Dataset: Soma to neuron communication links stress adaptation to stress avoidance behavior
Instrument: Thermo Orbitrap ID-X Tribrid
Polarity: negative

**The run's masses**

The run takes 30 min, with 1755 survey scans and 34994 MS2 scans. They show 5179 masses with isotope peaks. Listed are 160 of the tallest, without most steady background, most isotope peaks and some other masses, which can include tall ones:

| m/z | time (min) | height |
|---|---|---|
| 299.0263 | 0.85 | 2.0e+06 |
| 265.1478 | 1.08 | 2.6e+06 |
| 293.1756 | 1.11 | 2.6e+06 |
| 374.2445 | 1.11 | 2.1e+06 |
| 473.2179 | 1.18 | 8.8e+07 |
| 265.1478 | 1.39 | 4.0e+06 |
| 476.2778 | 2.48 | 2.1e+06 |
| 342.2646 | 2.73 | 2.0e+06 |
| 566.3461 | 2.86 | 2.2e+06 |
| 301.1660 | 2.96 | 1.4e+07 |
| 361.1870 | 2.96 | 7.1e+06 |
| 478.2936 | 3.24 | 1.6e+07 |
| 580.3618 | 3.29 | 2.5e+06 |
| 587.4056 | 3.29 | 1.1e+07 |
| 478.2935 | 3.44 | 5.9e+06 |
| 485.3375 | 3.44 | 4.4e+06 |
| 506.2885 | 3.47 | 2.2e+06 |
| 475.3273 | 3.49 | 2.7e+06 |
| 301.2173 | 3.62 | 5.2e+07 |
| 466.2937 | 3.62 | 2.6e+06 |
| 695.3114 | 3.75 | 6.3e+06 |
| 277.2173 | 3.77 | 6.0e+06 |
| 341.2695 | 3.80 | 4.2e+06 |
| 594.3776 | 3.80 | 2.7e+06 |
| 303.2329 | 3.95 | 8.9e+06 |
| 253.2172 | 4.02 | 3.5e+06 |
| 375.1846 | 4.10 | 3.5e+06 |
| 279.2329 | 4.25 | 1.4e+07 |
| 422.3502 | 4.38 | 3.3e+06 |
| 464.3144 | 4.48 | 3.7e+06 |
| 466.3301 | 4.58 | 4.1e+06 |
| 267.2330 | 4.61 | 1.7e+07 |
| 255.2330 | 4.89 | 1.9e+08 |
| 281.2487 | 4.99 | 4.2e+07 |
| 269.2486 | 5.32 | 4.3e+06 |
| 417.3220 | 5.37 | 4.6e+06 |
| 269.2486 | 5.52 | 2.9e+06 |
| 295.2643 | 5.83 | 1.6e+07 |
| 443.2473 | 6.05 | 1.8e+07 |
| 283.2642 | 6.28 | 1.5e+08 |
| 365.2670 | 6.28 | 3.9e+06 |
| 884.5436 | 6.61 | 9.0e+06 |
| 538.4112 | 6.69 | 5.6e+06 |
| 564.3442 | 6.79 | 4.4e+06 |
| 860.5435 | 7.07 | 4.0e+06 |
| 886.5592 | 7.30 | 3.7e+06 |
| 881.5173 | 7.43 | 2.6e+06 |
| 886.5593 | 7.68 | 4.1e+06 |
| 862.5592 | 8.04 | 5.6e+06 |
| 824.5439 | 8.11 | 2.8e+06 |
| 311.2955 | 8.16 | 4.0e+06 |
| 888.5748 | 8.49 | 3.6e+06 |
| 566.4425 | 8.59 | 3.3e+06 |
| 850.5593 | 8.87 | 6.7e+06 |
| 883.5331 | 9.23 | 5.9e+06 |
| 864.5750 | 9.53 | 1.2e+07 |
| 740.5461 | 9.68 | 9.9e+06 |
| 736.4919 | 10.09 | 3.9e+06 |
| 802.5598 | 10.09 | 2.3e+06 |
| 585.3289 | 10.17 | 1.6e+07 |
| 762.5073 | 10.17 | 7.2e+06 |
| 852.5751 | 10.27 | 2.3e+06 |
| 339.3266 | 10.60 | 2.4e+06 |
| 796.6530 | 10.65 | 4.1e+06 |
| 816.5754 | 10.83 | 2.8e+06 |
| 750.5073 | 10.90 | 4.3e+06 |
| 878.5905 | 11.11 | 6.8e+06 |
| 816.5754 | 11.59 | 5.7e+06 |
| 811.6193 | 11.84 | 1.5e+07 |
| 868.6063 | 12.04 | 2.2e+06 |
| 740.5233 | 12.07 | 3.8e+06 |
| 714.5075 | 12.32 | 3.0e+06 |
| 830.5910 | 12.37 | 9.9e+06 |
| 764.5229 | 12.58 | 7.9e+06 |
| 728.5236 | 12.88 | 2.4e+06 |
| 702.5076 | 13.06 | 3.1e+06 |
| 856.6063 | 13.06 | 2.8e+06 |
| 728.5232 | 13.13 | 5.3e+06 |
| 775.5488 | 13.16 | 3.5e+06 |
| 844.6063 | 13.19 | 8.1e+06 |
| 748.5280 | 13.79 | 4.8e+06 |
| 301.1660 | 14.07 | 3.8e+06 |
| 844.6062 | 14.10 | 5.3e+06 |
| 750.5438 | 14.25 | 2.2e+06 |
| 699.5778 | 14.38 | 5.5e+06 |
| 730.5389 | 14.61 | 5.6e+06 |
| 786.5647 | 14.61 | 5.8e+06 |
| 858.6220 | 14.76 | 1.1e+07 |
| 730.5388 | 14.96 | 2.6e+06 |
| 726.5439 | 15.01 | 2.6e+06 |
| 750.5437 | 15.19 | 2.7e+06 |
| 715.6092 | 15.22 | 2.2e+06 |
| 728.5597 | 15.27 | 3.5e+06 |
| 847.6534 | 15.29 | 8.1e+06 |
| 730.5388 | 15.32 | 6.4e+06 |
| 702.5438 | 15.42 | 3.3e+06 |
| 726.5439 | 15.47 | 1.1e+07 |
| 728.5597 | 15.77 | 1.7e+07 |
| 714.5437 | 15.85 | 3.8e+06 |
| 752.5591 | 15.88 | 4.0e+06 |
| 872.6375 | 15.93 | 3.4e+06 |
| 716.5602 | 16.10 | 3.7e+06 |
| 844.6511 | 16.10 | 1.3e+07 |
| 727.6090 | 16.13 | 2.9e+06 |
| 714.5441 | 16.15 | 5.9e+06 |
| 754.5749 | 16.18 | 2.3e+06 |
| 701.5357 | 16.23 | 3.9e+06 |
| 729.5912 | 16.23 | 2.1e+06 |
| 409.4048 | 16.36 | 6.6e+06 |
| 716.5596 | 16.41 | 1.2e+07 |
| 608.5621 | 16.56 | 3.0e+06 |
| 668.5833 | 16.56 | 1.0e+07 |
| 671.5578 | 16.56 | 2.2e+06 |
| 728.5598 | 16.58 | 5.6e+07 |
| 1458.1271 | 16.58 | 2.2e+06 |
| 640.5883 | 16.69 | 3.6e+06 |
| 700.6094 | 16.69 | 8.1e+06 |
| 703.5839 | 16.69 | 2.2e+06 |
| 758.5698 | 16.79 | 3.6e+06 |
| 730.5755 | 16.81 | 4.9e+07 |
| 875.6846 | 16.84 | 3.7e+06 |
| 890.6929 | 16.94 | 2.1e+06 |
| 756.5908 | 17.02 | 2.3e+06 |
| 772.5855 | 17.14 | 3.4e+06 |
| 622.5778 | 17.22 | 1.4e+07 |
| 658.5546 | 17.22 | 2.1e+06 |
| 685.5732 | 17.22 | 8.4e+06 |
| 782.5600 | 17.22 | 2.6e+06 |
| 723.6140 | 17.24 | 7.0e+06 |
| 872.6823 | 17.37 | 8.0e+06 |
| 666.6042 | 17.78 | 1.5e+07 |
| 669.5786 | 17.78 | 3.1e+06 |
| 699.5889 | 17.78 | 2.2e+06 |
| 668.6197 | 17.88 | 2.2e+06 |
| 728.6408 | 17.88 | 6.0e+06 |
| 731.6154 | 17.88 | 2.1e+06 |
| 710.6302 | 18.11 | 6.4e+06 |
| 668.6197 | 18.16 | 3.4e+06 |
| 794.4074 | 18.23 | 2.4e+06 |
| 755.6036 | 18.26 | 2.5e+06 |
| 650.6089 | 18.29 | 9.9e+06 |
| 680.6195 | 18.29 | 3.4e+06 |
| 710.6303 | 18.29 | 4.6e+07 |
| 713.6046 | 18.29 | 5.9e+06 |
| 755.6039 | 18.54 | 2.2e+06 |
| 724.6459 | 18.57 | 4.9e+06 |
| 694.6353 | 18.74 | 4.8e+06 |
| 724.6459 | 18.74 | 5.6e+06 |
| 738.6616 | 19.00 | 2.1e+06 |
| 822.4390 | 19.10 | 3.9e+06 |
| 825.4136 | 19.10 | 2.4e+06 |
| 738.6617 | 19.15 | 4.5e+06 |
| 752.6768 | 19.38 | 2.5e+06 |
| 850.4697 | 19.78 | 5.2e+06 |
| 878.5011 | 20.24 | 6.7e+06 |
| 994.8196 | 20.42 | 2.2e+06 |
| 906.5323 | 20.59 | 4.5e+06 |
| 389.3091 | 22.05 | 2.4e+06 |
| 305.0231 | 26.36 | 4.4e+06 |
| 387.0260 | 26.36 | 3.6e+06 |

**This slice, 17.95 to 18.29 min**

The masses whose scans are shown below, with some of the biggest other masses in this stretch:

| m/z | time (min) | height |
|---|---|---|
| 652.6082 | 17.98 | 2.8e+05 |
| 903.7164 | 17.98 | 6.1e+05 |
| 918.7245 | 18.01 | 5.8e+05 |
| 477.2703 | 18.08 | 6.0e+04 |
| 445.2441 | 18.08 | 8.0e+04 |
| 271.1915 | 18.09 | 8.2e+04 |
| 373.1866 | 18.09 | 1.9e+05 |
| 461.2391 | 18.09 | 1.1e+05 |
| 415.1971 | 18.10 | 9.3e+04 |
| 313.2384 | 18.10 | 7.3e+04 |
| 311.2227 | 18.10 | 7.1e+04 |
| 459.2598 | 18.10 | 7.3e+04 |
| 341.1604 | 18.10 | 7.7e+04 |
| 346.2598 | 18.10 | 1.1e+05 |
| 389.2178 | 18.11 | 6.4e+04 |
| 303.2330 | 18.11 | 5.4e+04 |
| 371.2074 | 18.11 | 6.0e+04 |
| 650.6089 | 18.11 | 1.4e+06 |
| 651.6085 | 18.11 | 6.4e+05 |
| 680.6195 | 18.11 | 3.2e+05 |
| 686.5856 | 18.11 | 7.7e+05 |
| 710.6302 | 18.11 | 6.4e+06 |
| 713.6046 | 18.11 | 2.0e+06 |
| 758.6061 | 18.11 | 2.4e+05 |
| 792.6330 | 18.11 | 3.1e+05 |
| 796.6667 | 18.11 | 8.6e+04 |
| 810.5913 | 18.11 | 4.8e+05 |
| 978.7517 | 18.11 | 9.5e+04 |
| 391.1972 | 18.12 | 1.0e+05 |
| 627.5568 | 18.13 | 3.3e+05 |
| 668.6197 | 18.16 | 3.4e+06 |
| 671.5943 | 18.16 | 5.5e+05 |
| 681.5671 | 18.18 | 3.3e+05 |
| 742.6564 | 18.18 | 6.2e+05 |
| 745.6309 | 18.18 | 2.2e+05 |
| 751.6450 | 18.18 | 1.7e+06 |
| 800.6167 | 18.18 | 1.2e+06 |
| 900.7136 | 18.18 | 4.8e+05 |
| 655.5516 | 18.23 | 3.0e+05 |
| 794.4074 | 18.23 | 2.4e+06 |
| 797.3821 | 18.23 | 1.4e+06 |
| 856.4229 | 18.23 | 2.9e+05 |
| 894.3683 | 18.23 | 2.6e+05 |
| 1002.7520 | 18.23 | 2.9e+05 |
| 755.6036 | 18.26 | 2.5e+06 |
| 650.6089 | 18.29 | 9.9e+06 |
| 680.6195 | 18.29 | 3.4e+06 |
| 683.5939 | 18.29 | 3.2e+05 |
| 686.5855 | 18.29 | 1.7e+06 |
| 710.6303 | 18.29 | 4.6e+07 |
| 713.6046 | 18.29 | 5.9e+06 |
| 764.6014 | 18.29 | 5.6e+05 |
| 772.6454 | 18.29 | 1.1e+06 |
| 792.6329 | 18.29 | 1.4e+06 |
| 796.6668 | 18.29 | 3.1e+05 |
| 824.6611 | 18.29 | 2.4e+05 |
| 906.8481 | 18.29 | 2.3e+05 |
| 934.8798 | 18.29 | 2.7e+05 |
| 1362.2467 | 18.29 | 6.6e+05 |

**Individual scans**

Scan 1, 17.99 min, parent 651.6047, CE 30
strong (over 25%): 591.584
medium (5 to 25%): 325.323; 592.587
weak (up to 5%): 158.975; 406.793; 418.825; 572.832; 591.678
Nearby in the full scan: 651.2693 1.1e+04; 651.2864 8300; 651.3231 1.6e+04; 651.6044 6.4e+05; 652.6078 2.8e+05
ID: Likely formula C38H76N2O2 ([M+CH3COO]-, ion C40H79N2O4-).
Chance of each structure for C38H76N2O2 [M+CH3COO]-:
CCCCCCCCCCCCCCCCCC(=O)NCCNC(=O)CCCCCCCCCCCCCCCCC, p=31%
something else, p=69%
Peak assignments:
325.323: C20H41N2O-
591.584: C38H75N2O2- loss of C2H4O2

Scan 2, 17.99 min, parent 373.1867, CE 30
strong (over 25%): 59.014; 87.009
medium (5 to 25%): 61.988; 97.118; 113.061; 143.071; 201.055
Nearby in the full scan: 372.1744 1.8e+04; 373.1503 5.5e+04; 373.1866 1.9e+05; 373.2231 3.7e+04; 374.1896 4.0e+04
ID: The ion is C18H29O8-.
Peak assignments:
59.014: C2H3O2-
87.009: C3H3O3-
113.061: C6H9O2-
143.071: C7H11O3-
201.055: C12H9O3-

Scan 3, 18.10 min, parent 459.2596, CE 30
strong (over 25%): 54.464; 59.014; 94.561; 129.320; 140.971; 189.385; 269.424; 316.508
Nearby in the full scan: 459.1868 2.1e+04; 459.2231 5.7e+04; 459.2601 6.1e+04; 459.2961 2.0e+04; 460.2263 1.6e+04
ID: Ion formula probably C23H39O9-. A better scan would help confirm this. Much of the strong signal is not assigned to this ion. The spectrum may be mixed.

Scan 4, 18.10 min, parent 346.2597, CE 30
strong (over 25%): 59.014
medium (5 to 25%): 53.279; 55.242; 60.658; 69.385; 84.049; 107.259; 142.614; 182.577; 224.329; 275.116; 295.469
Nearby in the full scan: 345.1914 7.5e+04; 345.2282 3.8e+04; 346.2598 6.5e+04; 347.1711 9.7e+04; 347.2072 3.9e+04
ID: The ion is C18H36NO5-. Much of the strong signal is not assigned to this ion.

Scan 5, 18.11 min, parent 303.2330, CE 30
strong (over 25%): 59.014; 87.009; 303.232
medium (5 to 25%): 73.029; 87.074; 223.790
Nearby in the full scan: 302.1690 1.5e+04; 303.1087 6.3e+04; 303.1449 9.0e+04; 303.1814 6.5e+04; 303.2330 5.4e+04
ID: Ion formula probably C20H31O2-. A better scan would help confirm this. The spectrum may be mixed.
Peak assignments:
59.014: C2H3O2-
73.029: C3H5O2-
303.232: precursor

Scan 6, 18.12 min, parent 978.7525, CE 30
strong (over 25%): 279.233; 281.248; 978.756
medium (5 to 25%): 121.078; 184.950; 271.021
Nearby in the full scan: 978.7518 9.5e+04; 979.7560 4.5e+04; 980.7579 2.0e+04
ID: Likely formula C57H106NO9P ([M-H]-, ion C57H105NO9P-). Likely class: Glycerophospholipids.
Chance of each structure for C57H106NO9P [M-H]-:
CCCCCC=CCC=CCCCCCCCC(=O)OCC(COP(=O)(O)OCCNC(=O)CCCCCCCCCCCCCCC)OC(=O)CCCCCCCC=CCCCCCCCC, p=4%
CCCCCC=CCC=CCCCCCCCC(=O)OCC(COP(=O)(O)OCCNC(=O)CCCCCCCCCCCCCCC)OC(=O)CCCCCCCCCC=CCCCCCC, p=4%
CCCCCC=CCC=CCCCCCCCC(=O)OCC(COP(=O)(O)OCCNC(=O)CCCCCCCCCCCCCCC)OC(=O)CCCCC=CCCCCCCCCCCC, p=4%
CCCCCC=CCC=CCCCCCCCC(=O)OCC(COP(=O)(O)OCCNC(=O)CCCCCCCCC)OC(=O)CCCCCCCCCCCCCC=CCCCCCCCC, p=4%
CCCCCC=CCC=CCCCCCCCC(=O)OCC(COP(=O)(O)OCCNC(=O)CCCCCCC)OC(=O)CCCCCCCCCCCCCCCC=CCCCCCCCC, p=3%
something else, p=81%
Peak assignments:
184.950: C2H2O8P-
279.233: C18H31O2-
281.248: C18H33O2-
978.756: precursor

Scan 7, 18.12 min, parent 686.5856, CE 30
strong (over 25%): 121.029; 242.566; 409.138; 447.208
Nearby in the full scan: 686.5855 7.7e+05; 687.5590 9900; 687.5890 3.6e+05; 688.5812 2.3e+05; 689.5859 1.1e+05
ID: The ion is C41H81ClNO4-. Another ion of the same compound would help confirm this. Much of the strong signal is not assigned to this ion.

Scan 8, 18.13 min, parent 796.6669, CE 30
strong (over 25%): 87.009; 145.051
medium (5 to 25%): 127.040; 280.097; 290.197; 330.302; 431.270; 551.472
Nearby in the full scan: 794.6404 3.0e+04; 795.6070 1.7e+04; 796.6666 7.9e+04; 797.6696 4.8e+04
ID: No annotation.

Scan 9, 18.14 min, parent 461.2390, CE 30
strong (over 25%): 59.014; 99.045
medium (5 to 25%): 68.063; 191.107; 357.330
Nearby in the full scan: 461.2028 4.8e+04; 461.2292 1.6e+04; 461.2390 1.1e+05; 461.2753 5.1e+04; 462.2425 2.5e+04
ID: Ion formula probably C22H37O10-. The spectrum may be mixed.
Peak assignments:
59.014: C2H3O2-
99.045: C5H7O2-
191.107: C12H15O2-

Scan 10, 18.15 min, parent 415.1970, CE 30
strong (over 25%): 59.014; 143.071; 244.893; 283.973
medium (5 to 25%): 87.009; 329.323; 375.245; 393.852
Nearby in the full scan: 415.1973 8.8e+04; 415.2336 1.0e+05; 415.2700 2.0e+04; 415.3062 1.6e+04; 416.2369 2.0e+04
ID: The ion is C20H31O9-. A better scan would help confirm this. The spectrum may be mixed.
Peak assignments:
59.014: C2H3O2-
87.009: C3H3O3-
143.071: C7H11O3-

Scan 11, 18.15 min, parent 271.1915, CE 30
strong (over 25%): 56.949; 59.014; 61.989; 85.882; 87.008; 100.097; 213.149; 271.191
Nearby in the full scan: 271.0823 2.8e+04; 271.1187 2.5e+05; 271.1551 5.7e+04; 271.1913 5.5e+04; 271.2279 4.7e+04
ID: Ion formula probably C15H27O4-. The spectrum may be mixed.

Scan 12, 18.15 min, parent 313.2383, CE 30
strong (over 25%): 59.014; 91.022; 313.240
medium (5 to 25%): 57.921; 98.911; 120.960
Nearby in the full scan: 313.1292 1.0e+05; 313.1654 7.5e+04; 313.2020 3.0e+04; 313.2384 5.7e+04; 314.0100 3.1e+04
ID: The ion is C18H33O4-. The spectrum may be mixed.

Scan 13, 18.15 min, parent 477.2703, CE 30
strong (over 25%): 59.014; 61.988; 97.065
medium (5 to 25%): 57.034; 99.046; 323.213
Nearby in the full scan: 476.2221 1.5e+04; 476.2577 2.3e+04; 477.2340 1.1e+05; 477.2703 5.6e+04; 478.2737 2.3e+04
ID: Ion formula probably C23H41O10-. Another ion of the same compound would help confirm this. The spectrum may be mixed.
Peak assignments:
57.034: C3H5O-
59.014: C2H3O2-
97.065: C6H9O-
99.046: C5H7O2-

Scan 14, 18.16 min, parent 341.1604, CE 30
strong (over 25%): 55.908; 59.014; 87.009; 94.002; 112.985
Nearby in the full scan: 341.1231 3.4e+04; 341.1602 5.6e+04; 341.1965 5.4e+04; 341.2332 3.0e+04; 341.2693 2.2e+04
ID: Ion formula probably C17H25O7-. A better scan would help confirm this. The spectrum may be mixed.

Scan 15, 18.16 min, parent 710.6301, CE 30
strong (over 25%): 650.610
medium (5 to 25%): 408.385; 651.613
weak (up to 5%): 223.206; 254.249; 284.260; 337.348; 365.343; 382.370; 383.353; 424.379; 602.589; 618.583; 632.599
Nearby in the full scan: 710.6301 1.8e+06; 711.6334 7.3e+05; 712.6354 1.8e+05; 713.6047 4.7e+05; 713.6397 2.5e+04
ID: Tentatively the lipid Cer 41:1;O3 (C41H81NO4, [M+CH3COO]-).
Peak assignments:
408.385: C26H50NO2-
602.589: C40H76NO2-
650.610: C41H80NO4- loss of C2H4O2

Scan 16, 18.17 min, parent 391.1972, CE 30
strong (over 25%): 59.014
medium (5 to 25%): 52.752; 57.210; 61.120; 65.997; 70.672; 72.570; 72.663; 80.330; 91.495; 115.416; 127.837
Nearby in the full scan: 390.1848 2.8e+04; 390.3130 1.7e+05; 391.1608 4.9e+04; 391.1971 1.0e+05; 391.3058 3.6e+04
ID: Ion formula probably C18H31O9-. Much of the strong signal is not assigned to this ion. The spectrum may be mixed.

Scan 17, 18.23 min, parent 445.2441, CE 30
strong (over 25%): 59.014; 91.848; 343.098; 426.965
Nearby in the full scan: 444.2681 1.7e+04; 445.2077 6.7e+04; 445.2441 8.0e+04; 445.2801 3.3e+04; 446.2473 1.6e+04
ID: Ion formula probably C22H37O9-. A better scan would help confirm this. Much of the strong signal is not assigned to this ion. The spectrum may be mixed.

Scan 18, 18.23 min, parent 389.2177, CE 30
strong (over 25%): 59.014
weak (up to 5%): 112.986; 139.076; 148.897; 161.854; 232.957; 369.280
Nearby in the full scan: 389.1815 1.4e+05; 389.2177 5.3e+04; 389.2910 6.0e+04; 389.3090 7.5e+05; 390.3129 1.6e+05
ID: The ion is C19H33O8-.
Peak assignments:
59.014: C2H3O2-

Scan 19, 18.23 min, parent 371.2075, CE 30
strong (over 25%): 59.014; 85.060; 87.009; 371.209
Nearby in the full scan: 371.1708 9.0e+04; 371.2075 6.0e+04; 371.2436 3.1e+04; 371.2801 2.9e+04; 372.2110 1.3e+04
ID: The ion is C19H31O7-.
Peak assignments:
59.014: C2H3O2-
87.009: C3H3O3-
371.209: precursor

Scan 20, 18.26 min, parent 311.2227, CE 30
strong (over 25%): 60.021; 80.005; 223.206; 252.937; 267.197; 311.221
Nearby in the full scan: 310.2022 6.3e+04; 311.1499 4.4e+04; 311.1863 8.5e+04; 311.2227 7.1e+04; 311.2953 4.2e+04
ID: The ion is C18H31O4-.
Peak assignments:
223.206: C15H27O- loss of C3H4O3
267.197: C16H27O3- loss of C2H4O
311.221: precursor

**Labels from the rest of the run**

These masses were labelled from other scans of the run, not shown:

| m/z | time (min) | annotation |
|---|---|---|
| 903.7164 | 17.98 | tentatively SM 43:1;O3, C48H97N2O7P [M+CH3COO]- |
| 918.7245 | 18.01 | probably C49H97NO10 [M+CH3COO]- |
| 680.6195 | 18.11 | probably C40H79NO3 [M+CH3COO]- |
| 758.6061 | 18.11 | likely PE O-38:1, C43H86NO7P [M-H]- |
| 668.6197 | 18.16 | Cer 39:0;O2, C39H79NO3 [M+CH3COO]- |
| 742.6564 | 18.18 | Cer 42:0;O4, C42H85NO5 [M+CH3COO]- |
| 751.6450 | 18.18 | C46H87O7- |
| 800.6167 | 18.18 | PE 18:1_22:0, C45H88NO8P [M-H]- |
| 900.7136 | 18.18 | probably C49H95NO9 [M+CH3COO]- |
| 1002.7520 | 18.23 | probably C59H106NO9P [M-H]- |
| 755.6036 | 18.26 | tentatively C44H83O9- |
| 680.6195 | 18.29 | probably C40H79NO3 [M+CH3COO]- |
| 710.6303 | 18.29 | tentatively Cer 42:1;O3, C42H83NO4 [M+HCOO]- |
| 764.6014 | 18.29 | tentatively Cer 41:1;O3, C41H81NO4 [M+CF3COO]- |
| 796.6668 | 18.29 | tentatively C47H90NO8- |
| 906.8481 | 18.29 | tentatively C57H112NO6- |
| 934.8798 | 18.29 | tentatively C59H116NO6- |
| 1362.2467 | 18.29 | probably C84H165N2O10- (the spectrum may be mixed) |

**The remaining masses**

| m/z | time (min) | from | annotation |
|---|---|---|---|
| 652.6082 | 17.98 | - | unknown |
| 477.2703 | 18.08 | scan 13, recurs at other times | tentatively C23H41O10- (the spectrum may be mixed) (perhaps background, or a peak's tail) |
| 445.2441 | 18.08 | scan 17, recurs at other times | tentatively C22H37O9- (the spectrum may be mixed) (perhaps background, or a peak's tail) |
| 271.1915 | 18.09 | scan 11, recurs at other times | tentatively C15H27O4- (the spectrum may be mixed) (perhaps background, or a peak's tail) |
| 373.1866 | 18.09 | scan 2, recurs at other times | C18H29O8- (perhaps background, or a peak's tail) |
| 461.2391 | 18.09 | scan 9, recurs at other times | tentatively C22H37O10- (the spectrum may be mixed) (perhaps background, or a peak's tail) |
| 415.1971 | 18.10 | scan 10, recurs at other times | probably C20H31O9- (the spectrum may be mixed) (perhaps background, or a peak's tail) |
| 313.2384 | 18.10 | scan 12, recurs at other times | probably C18H33O4- (the spectrum may be mixed) (perhaps background, or a peak's tail) |
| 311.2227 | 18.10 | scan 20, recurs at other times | C18H31O4- (perhaps background, or a peak's tail) |
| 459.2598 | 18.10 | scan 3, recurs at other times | tentatively C23H39O9- (the spectrum may be mixed) (perhaps background, or a peak's tail) |
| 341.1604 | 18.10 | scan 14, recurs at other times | tentatively C17H25O7- (the spectrum may be mixed) (perhaps background, or a peak's tail) |
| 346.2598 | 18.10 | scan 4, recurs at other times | probably C18H36NO5- (the spectrum may be mixed) (perhaps background, or a peak's tail) |
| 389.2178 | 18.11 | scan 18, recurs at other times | C19H33O8- (perhaps background, or a peak's tail) |
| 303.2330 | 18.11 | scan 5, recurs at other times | tentatively C20H31O2- (the spectrum may be mixed) (perhaps background, or a peak's tail) |
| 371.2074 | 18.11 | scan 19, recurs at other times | C19H31O7- (perhaps background, or a peak's tail) |
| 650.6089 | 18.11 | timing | probably [M-H]- of the molecule that gives 710.6302 (tentatively Cer 41:1;O3) |
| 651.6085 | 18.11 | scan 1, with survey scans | probably an isotope peak of 650.6089, and not the ion that its scan alone suggests |
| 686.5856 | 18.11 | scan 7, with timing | probably [M+Cl]- of the molecule that gives 710.6302 (tentatively Cer 41:1;O3) |
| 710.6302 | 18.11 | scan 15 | tentatively Cer 41:1;O3, C41H81NO4 [M+CH3COO]- |
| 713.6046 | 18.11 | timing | probably [M+NO3]- of the molecule that gives 710.6302 (tentatively Cer 41:1;O3) |
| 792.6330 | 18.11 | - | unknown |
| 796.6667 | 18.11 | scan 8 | unknown |
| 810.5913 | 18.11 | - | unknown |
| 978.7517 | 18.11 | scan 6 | probably C57H106NO9P [M-H]- |
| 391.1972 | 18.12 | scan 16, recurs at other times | tentatively C18H31O9- (the spectrum may be mixed) (perhaps background, or a peak's tail) |
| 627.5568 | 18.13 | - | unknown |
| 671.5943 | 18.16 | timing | probably [M+NO3]- of the molecule that gives 668.6197 (Cer 39:0;O2) |
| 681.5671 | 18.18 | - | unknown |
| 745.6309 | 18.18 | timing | probably [M+NO3]- of the molecule that gives 742.6564 (Cer 42:0;O4) |
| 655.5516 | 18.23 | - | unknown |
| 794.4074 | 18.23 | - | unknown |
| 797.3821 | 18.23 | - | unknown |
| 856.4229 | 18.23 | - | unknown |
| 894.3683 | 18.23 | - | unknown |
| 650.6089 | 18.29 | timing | probably [M-H]- of the molecule that gives 764.6014 (tentatively Cer 41:1;O3) |
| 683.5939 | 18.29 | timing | probably [M+NO3]- of the molecule that gives 680.6195 (C40H79NO3) |
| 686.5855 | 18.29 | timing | probably [M+Cl]- of the molecule that gives 764.6014 (tentatively Cer 41:1;O3) |
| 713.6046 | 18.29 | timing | probably [M+NO3]- of the molecule that gives 764.6014 (tentatively Cer 41:1;O3) |
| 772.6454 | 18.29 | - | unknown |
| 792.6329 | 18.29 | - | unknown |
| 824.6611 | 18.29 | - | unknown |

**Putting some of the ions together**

- At 18.11 min, 4 masses probably come from one molecule, tentatively Cer 41:1;O3 (C41H81NO4): 710.6302 [M+CH3COO]-, 650.6089 [M-H]-, 686.5856 [M+Cl]- and 713.6046 [M+NO3]-.
- At 18.16 min, 2 masses probably come from one molecule, Cer 39:0;O2 (C39H79NO3): 668.6197 [M+CH3COO]- and 671.5943 [M+NO3]-.
- At 18.18 min, 2 masses probably come from one molecule, Cer 42:0;O4 (C42H85NO5): 742.6564 [M+CH3COO]- and 745.6309 [M+NO3]-.
- At 18.29 min, 4 masses probably come from one molecule, tentatively Cer 41:1;O3 (C41H81NO4): 764.6014 [M+CF3COO]-, 650.6089 [M-H]-, 686.5855 [M+Cl]- and 713.6046 [M+NO3]-.
- At 18.29 min, 2 masses probably come from one molecule, C40H79NO3: 680.6195 [M+CH3COO]- and 683.5939 [M+NO3]-.